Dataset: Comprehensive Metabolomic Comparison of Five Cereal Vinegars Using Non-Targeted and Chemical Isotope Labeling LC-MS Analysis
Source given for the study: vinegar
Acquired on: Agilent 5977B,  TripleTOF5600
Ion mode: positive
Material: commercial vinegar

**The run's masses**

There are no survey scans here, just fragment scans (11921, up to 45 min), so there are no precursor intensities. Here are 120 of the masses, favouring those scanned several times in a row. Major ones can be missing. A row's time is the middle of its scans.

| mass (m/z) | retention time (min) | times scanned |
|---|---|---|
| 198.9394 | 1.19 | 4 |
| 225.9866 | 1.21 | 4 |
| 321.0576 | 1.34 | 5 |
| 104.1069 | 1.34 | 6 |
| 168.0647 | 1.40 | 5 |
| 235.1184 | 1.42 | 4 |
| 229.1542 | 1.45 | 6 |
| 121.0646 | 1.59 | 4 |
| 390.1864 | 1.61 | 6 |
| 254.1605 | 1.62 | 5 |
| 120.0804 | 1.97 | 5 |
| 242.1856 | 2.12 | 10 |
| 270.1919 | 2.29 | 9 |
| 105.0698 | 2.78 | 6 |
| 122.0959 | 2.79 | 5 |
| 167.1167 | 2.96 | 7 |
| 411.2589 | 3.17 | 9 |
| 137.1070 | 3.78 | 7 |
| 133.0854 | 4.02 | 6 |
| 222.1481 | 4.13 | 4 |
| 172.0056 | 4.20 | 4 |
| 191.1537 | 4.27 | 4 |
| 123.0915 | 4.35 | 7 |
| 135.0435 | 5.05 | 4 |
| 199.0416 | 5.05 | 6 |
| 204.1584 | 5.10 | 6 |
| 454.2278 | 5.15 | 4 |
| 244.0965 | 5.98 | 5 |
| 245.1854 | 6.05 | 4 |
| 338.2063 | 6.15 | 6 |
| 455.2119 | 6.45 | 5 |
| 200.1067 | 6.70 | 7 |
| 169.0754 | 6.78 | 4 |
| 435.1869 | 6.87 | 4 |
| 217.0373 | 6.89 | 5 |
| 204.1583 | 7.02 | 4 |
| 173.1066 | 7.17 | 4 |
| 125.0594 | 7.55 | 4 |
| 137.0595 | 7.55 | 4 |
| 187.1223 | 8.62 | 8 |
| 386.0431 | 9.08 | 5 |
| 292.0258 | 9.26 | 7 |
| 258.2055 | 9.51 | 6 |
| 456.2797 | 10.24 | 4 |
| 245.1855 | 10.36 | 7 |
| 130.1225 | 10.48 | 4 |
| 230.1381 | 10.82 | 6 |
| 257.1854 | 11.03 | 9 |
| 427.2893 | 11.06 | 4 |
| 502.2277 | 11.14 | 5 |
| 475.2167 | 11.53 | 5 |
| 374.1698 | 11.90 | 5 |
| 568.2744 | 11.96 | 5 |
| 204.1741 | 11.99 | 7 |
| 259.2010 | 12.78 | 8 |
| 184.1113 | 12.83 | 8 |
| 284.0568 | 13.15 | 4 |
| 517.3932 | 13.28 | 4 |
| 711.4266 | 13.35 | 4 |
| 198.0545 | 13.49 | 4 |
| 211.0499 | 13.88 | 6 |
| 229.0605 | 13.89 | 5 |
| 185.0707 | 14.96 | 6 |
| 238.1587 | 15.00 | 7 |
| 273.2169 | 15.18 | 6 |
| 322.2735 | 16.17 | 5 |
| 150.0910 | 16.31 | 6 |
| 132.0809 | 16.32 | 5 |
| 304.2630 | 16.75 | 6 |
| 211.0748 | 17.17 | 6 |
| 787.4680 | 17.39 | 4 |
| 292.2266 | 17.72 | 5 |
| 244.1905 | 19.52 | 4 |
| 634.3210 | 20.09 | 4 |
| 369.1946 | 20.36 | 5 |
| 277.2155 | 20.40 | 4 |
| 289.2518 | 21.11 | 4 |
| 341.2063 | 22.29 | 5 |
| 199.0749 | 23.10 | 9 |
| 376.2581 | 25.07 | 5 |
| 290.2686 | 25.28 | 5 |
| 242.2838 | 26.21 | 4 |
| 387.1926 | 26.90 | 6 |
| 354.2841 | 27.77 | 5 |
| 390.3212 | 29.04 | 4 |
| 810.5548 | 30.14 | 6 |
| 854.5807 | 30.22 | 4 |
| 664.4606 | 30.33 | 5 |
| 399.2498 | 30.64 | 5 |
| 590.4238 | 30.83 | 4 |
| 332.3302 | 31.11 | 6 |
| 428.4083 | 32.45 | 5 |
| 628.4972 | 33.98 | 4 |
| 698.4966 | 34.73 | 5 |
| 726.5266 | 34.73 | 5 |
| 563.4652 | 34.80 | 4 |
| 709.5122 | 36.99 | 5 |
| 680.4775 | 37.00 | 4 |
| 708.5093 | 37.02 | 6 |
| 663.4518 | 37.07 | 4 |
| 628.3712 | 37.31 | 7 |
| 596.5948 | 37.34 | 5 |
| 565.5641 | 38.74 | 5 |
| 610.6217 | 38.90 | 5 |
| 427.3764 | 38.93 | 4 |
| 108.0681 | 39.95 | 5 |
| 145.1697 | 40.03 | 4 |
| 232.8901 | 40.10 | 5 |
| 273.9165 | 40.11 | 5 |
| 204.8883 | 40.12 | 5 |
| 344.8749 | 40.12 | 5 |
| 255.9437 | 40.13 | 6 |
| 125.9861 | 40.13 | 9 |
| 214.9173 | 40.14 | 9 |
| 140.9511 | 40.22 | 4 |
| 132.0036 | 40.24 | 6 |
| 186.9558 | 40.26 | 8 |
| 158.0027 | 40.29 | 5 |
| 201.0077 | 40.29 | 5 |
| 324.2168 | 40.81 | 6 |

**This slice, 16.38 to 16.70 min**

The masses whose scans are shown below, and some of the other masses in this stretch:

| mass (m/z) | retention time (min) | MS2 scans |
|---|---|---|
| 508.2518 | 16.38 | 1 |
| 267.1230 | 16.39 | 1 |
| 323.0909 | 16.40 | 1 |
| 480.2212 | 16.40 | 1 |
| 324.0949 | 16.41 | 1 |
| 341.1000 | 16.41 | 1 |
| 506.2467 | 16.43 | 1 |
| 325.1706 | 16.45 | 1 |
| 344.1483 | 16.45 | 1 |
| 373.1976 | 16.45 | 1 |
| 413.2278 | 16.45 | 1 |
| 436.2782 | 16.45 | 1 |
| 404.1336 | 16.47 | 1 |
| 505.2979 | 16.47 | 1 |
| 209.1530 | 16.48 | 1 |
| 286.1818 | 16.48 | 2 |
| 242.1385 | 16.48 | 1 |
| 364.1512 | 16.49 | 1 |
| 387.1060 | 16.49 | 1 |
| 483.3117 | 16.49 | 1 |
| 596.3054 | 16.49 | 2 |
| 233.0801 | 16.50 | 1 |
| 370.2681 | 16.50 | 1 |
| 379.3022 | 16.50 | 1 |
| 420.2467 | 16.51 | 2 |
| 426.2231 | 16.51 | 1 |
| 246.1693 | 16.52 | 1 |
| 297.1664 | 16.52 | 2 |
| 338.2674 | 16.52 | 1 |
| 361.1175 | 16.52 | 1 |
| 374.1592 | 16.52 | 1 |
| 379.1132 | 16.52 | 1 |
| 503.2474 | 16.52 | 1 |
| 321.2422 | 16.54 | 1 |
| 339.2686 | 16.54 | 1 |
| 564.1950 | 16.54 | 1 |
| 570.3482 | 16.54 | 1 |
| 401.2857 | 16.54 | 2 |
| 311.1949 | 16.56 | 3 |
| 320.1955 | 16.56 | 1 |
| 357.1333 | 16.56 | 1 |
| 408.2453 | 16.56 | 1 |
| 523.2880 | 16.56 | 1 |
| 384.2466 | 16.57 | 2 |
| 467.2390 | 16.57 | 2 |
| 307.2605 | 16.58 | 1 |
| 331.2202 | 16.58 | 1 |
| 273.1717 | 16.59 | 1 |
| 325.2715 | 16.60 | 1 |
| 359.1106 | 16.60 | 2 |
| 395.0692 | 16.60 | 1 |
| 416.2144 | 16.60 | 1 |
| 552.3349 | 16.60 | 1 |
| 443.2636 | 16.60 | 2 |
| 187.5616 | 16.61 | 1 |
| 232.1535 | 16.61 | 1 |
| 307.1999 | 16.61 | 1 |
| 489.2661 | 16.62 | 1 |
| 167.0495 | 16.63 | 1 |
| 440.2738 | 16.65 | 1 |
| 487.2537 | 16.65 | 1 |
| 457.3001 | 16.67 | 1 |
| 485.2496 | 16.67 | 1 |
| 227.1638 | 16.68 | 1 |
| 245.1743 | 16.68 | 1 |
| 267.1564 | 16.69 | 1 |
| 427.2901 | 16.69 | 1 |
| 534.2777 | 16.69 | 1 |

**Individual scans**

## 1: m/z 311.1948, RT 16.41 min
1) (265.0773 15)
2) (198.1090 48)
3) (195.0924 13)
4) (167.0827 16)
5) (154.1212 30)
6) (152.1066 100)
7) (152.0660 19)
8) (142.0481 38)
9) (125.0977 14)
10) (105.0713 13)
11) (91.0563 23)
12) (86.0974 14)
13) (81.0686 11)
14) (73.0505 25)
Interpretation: Best ion formula, uncertain: C16H27N2O4+. This scan alone may not settle the call.

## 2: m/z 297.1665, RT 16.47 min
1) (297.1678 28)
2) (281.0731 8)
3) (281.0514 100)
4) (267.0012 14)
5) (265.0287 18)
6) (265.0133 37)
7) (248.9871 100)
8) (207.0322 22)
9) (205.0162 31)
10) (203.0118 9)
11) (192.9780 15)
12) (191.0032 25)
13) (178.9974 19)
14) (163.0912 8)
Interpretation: Reads as siloxane background ion. This scan alone may not settle the call.

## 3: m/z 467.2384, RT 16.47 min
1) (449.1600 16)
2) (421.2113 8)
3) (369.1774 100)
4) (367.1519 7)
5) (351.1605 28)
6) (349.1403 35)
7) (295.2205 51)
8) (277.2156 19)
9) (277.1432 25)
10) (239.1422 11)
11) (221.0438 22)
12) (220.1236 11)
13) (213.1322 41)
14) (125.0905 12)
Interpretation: No annotation.

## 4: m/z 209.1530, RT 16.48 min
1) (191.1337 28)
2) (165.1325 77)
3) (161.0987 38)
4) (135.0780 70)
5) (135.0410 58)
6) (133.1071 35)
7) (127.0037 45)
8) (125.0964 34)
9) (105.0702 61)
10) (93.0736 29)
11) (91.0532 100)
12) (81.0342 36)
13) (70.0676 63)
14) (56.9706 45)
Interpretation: Low-mass fragments fit 105.0702 C8H9+, 81.0342 C5H5O+.

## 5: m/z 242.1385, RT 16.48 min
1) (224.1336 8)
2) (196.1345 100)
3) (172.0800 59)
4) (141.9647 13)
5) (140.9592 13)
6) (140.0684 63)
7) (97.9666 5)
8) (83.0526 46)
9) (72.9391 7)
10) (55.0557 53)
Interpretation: Ion formula C12H20NO4+; adduct and structure open. This scan alone may not settle the call.

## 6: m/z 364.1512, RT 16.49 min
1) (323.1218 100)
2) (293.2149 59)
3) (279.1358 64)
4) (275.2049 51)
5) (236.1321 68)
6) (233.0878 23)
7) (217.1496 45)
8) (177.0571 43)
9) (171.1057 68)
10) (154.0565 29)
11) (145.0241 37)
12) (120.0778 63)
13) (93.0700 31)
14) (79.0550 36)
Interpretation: Best ion formula, uncertain: C20H23NNaO4+.

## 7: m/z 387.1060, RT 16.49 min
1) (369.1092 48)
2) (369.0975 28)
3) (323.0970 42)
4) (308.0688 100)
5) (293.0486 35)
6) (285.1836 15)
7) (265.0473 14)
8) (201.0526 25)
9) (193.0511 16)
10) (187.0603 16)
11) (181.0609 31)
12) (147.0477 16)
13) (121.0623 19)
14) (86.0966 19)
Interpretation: Mass differences fit H2O to 369.0975. Low-mass fragments fit 86.0966 C5H12N+. Possible markers: 86.0966 (leucine or isoleucine immonium).

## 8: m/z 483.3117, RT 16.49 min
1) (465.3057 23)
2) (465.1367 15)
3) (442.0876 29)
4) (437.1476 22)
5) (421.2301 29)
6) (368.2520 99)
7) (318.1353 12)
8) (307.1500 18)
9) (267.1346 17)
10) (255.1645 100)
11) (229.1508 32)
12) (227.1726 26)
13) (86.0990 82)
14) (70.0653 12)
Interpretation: Low-mass fragments fit 70.0653 C4H8N+.

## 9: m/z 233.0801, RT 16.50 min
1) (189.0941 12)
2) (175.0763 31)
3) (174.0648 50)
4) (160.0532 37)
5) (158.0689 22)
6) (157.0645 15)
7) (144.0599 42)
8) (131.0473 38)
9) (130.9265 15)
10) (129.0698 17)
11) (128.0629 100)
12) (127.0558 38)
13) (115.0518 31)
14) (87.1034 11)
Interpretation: Likely formula C13H12O4 ([M+H]+, ion C13H13O4+). Some main peaks are unassigned, so the spectrum may be mixed.

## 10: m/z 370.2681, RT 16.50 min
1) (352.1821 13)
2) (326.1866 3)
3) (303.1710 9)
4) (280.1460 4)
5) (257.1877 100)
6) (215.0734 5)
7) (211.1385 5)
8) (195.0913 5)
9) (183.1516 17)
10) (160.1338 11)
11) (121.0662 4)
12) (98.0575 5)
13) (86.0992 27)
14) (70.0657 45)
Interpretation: Likely formula C19H35N3O4 ([M+H]+, ion C19H36N3O4+). Class: Carboxylic acids and derivatives.
Peak assignments: 70.0657 = C4H8N+; 160.1338 = C8H18NO2+; 195.0913 = C13H11N2+; 257.1877 = C13H25N2O3+

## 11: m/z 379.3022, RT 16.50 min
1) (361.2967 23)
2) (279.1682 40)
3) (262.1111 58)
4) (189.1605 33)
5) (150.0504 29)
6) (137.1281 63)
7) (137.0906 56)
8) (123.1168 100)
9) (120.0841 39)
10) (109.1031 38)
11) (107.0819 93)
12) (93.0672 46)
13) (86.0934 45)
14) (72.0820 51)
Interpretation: Low-mass fragments fit 123.1168 C9H15+, 72.0820 C4H10N+.

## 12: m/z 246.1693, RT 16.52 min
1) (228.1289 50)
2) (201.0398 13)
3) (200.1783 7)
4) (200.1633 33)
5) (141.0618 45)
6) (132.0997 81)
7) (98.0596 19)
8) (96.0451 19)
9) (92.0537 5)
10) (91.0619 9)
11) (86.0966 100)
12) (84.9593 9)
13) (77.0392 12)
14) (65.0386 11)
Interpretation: Ion formula C12H24NO4+; adduct and structure open. Class: Carboxylic acids and derivatives.
Peak assignments: 65.0386 = C5H5+; 77.0392 = C6H5+; 86.0966 = C5H12N+; 96.0451 = C5H6NO+; 98.0596 = C5H8NO+; 200.1633 = C11H22NO2+

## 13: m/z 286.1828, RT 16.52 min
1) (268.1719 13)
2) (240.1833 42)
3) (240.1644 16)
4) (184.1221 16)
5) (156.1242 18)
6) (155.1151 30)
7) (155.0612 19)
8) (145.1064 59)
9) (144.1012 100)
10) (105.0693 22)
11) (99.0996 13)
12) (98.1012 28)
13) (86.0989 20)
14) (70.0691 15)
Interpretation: Ion formula C14H25N2O4+; adduct and structure open. What was isolated is the M+1 isotope of that ion.

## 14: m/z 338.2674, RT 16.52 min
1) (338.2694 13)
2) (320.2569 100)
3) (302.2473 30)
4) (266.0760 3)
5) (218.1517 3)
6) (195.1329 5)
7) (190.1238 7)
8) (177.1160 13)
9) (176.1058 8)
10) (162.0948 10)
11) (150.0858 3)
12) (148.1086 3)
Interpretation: Likely formula C20H35NO3 ([M+H]+, ion C20H36NO3+). This scan alone may not settle the call.
Peak assignments: 177.1160 = C11H15NO+•; 302.2473 = C20H32NO+; 320.2569 = C20H34NO2+; 338.2694 = C20H36NO3+ (precursor)

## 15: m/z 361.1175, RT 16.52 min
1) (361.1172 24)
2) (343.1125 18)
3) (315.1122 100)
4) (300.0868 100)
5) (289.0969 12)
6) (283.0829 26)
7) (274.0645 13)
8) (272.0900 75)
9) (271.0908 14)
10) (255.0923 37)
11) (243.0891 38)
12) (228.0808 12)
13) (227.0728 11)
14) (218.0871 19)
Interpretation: Best ion formula, uncertain: C21H17N2O4+.
Ranked candidates for C21H16N2O4 [M+H]+: COc1ccc(C=Cc2cn(-c3ccc(C(=O)O)c(O)c3)cc2C#N)cc1 (6%); COc1cc(-c2ccc3c(c2)Nc2ccccc2NC3=O)ccc1C(=O)O (5%); other (89%)
Peak assignments: 227.0728 = C17H9N+•; 228.0808 = C17H10N+; 243.0891 = C14H13NO3+•; 255.0923 = C18H11N2+; 272.0900 = C15H14NO4+; 283.0829 = C16H13NO4+•; 289.0969 = C18H13N2O2+; 315.1122 = C20H15N2O2+; 361.1172 = C21H17N2O4+ (precursor)

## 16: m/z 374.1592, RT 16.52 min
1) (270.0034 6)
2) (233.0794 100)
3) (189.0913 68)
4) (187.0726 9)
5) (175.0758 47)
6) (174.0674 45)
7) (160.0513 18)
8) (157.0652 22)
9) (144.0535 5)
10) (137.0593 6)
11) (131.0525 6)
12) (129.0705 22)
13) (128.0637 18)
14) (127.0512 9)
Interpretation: Tentatively Conidendrin, COc1cc(C2c3cc(O)c(OC)cc3CC3C(=O)OCC32)ccc1O or a related isomer (C20H20O6, [M+NH4]+). Class: Lignan lactones.
Ranked candidates for C20H20O6 [M+NH4]+: Conidendrin, COc1cc(C2c3cc(O)c(OC)cc3CC3C(=O)OCC32)ccc1O (35%); COc1cc(C2c3cc(O)c(OC)cc3CC3COC(=O)C32)ccc1O (in silico) (5%); other (60%)
Peak assignments: 129.0705 = C10H9+; 137.0593 = C8H9O2+; 157.0652 = C11H9O+; 160.0513 = C10H8O2+•; 174.0674 = C11H10O2+•; 175.0758 = C11H11O2+; 189.0913 = C12H13O2+; 233.0794 = C13H13O4+

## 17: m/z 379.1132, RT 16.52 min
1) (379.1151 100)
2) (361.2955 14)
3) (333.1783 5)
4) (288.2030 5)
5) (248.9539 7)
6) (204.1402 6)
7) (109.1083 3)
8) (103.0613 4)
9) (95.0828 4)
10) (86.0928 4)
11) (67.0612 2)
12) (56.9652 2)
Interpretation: Elutes with scan 16, and the two masses fit one molecule, C20H20O6, as [M+NH4]+ there and [M+Na]+ here. The ion is then C20H20NaO6+.

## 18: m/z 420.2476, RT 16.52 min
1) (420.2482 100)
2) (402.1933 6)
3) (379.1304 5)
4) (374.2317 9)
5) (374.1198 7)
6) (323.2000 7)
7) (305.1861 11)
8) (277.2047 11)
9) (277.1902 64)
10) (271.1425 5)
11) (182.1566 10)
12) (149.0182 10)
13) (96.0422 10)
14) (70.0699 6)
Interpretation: Likely formula C22H33N3O5 ([M+H]+, ion C22H34N3O5+). Class: Carboxylic acids and derivatives.
Peak assignments: 149.0182 = C3H5N2O5+; 271.1425 = C16H19N2O2+; 277.1902 = C16H25N2O2+; 277.2047 = C17H27NO2+•; 305.1861 = C17H25N2O3+; 323.2000 = C20H25N3O+•; 420.2482 = C22H34N3O5+ (precursor)

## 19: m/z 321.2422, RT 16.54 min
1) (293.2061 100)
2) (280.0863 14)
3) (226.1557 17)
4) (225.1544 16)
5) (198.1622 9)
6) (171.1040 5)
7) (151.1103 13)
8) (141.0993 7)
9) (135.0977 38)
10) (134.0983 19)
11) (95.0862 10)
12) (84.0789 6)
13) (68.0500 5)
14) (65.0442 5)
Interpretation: Best ion formula, uncertain: C20H33O3+. This spectrum alone may not be enough to confirm it. Some main peaks are unassigned, so the spectrum may be mixed.

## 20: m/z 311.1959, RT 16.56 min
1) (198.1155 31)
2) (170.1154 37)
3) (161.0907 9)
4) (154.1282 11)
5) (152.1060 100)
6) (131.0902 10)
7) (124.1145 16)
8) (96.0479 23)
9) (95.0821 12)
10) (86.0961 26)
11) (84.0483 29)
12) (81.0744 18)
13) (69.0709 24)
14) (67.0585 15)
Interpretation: Likely formula C16H26N2O4 ([M+H]+, ion C16H27N2O4+).
Peak assignments: 69.0709 = C5H9+; 86.0961 = C5H12N+; 152.1060 = C9H14NO+; 198.1155 = C13H14N2+•

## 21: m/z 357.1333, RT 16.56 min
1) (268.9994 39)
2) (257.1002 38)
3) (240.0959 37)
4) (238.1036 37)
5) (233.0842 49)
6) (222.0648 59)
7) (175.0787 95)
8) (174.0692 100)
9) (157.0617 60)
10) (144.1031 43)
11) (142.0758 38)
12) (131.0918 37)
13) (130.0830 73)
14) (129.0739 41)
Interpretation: Best ion formula, uncertain: C20H21O6+. This ion alone may not settle the call.

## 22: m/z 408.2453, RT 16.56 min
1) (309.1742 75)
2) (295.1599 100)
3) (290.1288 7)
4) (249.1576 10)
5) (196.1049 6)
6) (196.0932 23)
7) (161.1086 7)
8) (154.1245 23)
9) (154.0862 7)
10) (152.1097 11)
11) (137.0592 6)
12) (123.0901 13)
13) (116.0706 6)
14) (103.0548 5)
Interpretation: Low-mass fragments fit 116.0706 C5H10NO2+, 103.0548 C8H7+.

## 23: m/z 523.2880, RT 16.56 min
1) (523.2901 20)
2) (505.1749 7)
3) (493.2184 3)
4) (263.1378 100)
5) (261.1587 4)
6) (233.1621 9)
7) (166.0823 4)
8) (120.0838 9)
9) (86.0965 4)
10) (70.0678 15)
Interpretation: Likely formula C29H38N4O5 ([M+H]+, ion C29H39N4O5+).
Ranked candidates for C29H38N4O5 [M+H]+: CCC(C)C(NC(=O)C(N)Cc1ccccc1)C(=O)N1CCCC1C(=O)NC(Cc1ccccc1)C(=O)O (in silico) (5%); CC(C)CC(N)C(=O)NC(Cc1ccccc1)C(=O)N1CCCC1C(=O)NC(Cc1ccccc1)C(=O)O (in silico) (5%); CC(C)CC(NC(=O)C(N)Cc1ccccc1)C(=O)N1CCCC1C(=O)NC(Cc1ccccc1)C(=O)O (in silico) (3%); other (87%)
Peak assignments: 86.0965 = C5H12N+; 233.1621 = C9H21N4O3+; 261.1587 = C15H21N2O2+; 263.1378 = C14H19N2O3+; 523.2901 = C29H39N4O5+ (precursor)

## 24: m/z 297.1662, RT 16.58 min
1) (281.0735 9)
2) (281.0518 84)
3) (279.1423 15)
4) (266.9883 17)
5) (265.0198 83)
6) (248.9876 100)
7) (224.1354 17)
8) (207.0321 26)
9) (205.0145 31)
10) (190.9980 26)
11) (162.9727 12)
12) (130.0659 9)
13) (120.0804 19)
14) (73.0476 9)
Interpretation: Reads as siloxane background ion.

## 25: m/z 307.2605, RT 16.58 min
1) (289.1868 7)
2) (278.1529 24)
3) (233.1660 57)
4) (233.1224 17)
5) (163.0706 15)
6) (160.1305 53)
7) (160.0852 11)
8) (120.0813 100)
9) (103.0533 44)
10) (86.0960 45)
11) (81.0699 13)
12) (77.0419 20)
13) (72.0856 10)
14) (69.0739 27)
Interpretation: Low-mass fragments fit 86.0960 C5H12N+, 81.0699 C6H9+. Possible markers: 86.0960 (leucine or isoleucine immonium).

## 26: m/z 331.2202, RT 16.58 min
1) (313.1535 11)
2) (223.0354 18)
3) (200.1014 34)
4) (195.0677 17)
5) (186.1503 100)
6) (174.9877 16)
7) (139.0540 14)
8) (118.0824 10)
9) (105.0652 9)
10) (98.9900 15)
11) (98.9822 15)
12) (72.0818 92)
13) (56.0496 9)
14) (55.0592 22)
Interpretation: Low-mass fragments fit 105.0652 C3H9N2O2+, 72.0818 C4H10N+, 56.0496 C3H6N+.

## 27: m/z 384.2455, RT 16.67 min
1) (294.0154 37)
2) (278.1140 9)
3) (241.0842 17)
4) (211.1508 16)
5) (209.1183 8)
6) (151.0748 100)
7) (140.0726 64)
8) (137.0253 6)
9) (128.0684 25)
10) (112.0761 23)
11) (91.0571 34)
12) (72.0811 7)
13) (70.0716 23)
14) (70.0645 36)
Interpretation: Low-mass fragments fit 72.0811 C4H10N+, 70.0645 C4H8N+. Possible markers: 70.0645 (proline immonium).

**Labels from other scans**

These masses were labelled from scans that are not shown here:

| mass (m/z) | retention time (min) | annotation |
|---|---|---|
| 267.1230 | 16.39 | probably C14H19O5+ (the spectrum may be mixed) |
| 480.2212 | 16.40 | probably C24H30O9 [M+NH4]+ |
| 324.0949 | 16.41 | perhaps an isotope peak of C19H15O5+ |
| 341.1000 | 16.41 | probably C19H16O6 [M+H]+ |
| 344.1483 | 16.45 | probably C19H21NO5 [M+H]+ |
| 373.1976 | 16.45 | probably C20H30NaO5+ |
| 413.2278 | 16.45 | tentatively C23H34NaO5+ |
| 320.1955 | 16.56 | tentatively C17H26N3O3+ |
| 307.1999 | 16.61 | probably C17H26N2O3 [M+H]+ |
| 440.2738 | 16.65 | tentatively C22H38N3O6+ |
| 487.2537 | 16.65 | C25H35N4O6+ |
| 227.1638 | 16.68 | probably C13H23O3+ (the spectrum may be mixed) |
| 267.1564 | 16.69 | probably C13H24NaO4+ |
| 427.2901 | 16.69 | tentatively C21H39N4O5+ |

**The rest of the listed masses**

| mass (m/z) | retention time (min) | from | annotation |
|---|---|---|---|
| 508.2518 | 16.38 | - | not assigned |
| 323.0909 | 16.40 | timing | probably [M+H-H2O]+ of the molecule that gives 341.1000 (C19H16O6) |
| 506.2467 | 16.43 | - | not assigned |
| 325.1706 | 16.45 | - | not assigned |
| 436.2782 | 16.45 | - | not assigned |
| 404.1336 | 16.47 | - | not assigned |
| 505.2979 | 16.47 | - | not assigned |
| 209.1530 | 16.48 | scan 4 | not assigned |
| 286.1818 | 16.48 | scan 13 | perhaps an isotope peak of C14H25N2O4+ |
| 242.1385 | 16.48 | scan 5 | probably C12H20NO4+ |
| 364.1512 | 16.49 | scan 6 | tentatively C20H23NNaO4+ |
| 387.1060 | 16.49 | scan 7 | not assigned |
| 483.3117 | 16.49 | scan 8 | not assigned |
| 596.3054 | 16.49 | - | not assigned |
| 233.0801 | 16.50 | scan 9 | probably C13H12O4 [M+H]+ (the spectrum may be mixed) |
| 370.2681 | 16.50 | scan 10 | probably C19H35N3O4 [M+H]+ |
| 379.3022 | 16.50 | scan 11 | not assigned |
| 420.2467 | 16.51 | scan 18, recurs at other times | probably C22H33N3O5 [M+H]+ (perhaps background, or a peak's tail) |
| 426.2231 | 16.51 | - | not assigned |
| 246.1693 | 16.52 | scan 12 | C12H24NO4+ |
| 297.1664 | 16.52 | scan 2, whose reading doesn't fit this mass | not assigned |
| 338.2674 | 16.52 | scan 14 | probably C20H35NO3 [M+H]+ |
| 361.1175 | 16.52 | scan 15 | tentatively C21H17N2O4+ |
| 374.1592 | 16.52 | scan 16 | tentatively Conidendrin or an isomer, C20H20O6 [M+NH4]+ |
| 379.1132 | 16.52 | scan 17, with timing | probably [M+Na]+ of the molecule that gives 374.1592 (tentatively Conidendrin or an isomer) |
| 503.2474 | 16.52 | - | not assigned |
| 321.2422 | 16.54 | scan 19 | tentatively C20H33O3+ (the spectrum may be mixed) |
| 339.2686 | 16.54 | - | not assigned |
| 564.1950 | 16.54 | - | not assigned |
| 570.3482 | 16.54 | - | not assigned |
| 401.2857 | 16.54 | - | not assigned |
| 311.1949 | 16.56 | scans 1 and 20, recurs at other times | probably C16H26N2O4 [M+H]+ (perhaps background, or a peak's tail) |
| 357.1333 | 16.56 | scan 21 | tentatively C20H21O6+ |
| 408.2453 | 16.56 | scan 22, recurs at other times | not assigned (perhaps background, or a peak's tail) |
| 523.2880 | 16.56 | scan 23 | probably C29H38N4O5 [M+H]+ |
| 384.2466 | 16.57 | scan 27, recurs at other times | not assigned (perhaps background, or a peak's tail) |
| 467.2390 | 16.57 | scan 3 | not assigned |
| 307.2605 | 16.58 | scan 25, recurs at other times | not assigned (perhaps background, or a peak's tail) |
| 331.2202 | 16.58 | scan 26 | not assigned |
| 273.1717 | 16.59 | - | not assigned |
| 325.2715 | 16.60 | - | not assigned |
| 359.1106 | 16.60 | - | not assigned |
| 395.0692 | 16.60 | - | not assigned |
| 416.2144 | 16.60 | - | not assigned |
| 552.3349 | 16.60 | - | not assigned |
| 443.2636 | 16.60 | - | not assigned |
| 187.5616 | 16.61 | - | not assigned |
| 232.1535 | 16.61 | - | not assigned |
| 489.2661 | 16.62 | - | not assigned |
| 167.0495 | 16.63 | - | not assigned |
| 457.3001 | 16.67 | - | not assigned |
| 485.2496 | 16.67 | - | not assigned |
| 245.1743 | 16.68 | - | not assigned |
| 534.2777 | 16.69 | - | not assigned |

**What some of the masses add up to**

- At 16.41 min, 2 masses probably come from one molecule, C19H16O6: 341.1000 [M+H]+ and 323.0909 [M+H-H2O]+.
- At 16.52 min, 2 masses probably come from one molecule, tentatively Conidendrin or an isomer (C20H20O6): 374.1592 [M+NH4]+ and 379.1132 [M+Na]+.